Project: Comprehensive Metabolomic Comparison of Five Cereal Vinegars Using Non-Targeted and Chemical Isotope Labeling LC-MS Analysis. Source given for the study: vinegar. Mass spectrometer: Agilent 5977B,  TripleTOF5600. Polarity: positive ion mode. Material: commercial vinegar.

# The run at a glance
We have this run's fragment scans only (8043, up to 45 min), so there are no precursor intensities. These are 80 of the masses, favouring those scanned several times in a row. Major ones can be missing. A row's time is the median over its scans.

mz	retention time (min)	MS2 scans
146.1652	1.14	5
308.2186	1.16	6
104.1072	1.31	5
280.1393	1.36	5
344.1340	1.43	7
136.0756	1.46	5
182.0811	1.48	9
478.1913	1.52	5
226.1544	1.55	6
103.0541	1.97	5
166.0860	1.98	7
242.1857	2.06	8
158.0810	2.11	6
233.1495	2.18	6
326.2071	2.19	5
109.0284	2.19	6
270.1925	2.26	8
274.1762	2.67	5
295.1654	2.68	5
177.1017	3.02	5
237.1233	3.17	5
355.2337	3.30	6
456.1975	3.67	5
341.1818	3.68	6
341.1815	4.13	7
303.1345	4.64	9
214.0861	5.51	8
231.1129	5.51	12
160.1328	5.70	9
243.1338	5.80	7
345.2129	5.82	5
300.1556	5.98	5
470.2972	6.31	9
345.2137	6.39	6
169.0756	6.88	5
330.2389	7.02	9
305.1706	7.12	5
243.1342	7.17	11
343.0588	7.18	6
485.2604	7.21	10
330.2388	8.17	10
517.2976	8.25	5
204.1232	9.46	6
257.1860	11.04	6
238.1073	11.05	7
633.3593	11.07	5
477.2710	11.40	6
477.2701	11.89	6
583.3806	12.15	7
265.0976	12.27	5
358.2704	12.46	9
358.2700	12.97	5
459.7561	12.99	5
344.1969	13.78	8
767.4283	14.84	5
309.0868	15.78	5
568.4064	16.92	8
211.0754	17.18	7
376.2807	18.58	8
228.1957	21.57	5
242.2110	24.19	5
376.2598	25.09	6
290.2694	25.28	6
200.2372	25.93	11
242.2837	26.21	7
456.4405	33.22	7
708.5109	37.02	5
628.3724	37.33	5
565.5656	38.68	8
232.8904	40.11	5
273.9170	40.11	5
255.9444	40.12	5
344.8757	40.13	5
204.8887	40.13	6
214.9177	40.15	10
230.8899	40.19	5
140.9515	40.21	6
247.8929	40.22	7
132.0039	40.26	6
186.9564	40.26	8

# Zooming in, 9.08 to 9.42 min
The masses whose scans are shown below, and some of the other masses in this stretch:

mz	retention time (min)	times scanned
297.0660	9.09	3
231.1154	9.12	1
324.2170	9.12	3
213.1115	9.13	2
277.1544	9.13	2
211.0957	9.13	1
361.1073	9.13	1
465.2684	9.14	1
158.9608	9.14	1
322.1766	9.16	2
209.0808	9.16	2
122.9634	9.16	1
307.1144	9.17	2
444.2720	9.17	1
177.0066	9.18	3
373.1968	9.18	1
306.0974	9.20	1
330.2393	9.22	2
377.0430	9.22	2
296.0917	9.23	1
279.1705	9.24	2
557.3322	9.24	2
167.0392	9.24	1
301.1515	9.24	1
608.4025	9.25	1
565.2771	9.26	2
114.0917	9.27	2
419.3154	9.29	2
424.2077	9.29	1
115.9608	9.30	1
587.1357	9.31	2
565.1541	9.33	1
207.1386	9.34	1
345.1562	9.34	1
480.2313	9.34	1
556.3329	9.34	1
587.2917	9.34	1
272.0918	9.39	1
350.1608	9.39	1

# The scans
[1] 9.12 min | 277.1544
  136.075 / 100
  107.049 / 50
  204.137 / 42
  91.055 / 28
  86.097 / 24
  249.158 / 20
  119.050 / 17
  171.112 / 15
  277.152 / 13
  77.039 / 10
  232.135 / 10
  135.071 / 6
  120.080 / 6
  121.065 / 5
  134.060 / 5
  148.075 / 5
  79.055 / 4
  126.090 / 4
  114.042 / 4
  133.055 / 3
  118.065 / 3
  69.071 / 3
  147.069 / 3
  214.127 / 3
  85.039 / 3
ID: Level 2: Cyclo(Tyr-Leu) | C15H20N2O3 | [M+H]+ | CC(C)CC1NC(=O)C(Cc2ccc(O)cc2)NC1=O Isomers are not excluded.
Peak formulas, by exact mass: 79.055 C6H7+; 86.097 C5H12N+; 91.055 C7H7+; 107.049 C7H7O+; 118.065 C8H8N+; 119.050 C8H7O+; 121.065 C8H9O+; 136.075 C8H10NO+; 148.075 C9H10NO+; 232.135 C14H18NO2+

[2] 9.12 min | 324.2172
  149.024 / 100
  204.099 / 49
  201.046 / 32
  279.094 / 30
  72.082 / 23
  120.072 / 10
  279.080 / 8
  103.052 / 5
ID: Composition C18H30NO4+; not identified further.
Peak formulas, by exact mass: 149.024 C8H5O3+

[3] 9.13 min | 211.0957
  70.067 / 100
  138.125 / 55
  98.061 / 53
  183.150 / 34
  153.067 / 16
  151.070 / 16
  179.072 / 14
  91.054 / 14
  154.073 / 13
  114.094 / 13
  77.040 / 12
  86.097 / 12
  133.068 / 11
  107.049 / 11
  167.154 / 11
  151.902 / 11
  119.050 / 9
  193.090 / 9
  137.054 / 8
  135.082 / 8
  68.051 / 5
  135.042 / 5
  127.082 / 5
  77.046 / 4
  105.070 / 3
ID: By mass alone: 91.054 C7H7+.

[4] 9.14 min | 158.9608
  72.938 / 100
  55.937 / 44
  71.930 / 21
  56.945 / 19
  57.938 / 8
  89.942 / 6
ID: Likely inorganic or metal-containing ion.

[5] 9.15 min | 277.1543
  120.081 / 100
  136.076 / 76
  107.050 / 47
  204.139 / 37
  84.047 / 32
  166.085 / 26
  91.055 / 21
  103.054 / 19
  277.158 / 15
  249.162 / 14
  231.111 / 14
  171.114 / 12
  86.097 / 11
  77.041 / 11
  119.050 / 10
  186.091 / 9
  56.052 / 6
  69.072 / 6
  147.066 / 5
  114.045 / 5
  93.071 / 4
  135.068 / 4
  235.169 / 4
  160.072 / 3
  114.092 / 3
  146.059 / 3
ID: Composition C15H21N2O3+; not identified further.
Peak formulas, by exact mass: 86.097 C5H12N+; 91.055 C7H7+; 93.071 C7H9+; 103.054 C8H7+; 107.050 C7H7O+; 120.081 C8H10N+; 136.076 C8H10NO+; 171.114 C8H15N2O2+; 204.139 C13H18NO+; 277.158 C15H21N2O3+ (precursor)
Possible structures (probability): 0.21 Cyclo(Tyr-Leu), CC(C)CC1NC(=O)C(Cc2ccc(O)cc2)NC1=O as [M+H]+; 0.21 CCC(C)C1NC(=O)C(Cc2ccc(O)cc2)NC1=O as [M+H]+; 0.03 H-Leu-Tyr-OH, CC(C)CC(N)C(=O)NC(Cc1ccc(O)cc1)C(=O)O as [M+H-H2O]+; 0.55 not listed

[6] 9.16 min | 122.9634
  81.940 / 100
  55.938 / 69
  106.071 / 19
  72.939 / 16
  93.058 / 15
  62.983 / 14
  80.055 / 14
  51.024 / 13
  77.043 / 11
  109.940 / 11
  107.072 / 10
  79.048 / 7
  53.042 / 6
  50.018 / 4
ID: Likely inorganic or metal-containing ion.

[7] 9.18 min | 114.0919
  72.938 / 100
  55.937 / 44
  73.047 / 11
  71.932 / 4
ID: Composition C6H12NO+; not identified further. This ion alone may not settle the call. Some main peaks are unassigned, so the spectrum may be mixed.

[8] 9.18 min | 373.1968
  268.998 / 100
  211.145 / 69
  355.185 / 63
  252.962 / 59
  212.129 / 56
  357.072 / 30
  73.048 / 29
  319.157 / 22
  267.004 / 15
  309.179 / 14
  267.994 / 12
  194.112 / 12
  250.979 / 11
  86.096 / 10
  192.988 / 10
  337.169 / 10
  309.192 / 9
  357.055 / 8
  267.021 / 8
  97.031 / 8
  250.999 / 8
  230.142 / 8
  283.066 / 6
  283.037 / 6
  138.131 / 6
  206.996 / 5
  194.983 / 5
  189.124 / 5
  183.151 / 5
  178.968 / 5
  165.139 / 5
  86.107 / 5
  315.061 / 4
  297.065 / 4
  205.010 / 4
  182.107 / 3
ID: Mass differences fit C6H10O5 to 211.145. By mass alone: 86.096 C5H12N+.

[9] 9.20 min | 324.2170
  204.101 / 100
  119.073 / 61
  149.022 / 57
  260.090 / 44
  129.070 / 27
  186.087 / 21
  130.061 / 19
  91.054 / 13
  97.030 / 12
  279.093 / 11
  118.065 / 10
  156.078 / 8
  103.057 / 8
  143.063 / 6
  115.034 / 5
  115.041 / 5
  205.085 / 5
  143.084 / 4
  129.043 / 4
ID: Composition C18H30NO4+; not identified further. This scan alone may not settle the call.

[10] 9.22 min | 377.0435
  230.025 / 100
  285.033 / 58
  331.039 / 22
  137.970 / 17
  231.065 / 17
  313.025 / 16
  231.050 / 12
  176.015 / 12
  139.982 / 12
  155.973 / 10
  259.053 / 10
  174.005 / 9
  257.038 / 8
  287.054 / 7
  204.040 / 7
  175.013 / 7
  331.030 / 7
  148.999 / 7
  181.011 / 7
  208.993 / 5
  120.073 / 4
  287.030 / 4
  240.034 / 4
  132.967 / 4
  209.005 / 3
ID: Ion formula probably C18H14ClO7+. This scan alone may not settle the call. Some main peaks are unassigned, so the spectrum may be mixed.

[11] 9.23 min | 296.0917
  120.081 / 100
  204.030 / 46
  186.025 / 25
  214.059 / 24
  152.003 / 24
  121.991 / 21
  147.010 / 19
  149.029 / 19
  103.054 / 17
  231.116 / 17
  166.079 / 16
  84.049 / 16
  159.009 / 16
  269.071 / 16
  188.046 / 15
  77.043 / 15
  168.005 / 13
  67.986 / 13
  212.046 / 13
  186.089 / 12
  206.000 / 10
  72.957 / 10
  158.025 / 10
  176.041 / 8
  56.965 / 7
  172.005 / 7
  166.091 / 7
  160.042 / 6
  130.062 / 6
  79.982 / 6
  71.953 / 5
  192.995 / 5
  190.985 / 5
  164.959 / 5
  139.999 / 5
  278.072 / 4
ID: Ion formula probably C17H14NO4+.

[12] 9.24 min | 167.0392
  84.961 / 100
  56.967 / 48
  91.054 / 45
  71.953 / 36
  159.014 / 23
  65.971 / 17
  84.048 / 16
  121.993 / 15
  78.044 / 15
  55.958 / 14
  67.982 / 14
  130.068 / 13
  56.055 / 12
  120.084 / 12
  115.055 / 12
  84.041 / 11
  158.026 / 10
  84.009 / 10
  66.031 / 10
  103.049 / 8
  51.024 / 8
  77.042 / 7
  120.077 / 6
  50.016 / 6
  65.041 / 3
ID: By mass alone: 91.054 C7H7+. Commonly read as 91.054 (benzyl or tropylium), though other structures fit.

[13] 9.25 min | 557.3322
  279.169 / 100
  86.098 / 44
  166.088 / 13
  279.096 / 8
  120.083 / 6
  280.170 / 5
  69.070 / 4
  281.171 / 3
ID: Ion formula probably C30H45N4O6+. This ion alone may not settle the call.

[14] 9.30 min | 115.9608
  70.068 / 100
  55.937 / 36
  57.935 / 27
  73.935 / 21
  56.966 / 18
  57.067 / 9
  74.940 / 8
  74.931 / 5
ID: Likely inorganic or metal-containing ion.

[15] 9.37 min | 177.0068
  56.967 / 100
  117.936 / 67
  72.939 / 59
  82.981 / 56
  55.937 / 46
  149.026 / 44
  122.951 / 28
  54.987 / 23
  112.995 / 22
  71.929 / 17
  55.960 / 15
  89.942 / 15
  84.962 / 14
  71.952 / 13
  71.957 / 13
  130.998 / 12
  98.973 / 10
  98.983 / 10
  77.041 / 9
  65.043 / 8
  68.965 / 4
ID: Likely inorganic or metal-containing ion.

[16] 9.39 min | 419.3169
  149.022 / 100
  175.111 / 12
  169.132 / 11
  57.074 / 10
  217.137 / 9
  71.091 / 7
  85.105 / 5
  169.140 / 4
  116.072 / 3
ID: C26H43O4+; most likely C26H42O4 as [M+H]+. No structure assigned. Some main peaks are unassigned, so the spectrum may be mixed.

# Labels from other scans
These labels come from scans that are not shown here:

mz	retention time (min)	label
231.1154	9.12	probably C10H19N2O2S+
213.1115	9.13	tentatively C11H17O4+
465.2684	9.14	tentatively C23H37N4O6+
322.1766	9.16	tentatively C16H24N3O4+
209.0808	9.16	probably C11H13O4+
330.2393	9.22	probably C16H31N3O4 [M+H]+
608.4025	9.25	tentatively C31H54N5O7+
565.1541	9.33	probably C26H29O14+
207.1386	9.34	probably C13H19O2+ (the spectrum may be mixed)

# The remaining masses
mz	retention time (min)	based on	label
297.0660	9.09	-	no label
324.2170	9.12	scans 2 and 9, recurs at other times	C18H30NO4+ (perhaps background, or a peak's tail)
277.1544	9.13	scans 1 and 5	putatively Cyclo(Tyr-Leu) or an isomer, C15H20N2O3 [M+H]+
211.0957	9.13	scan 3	no label
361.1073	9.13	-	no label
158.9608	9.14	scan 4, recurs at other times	probably an inorganic or metal-containing ion (perhaps background, or a peak's tail)
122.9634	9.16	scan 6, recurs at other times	probably an inorganic or metal-containing ion (perhaps background, or a peak's tail)
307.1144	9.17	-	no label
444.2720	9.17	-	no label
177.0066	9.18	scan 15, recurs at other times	probably an inorganic or metal-containing ion (perhaps background, or a peak's tail)
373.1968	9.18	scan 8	no label
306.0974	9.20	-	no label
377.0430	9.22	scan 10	tentatively C18H14ClO7+ (the spectrum may be mixed)
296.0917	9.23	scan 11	tentatively C17H14NO4+
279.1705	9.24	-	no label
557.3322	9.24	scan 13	tentatively C30H45N4O6+
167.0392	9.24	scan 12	no label
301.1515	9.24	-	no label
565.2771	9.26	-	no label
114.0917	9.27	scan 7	probably C6H12NO+ (the spectrum may be mixed)
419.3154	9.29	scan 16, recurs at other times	probably C26H42O4 [M+H]+ (the spectrum may be mixed) (perhaps background, or a peak's tail)
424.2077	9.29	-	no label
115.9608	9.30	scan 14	probably an inorganic or metal-containing ion
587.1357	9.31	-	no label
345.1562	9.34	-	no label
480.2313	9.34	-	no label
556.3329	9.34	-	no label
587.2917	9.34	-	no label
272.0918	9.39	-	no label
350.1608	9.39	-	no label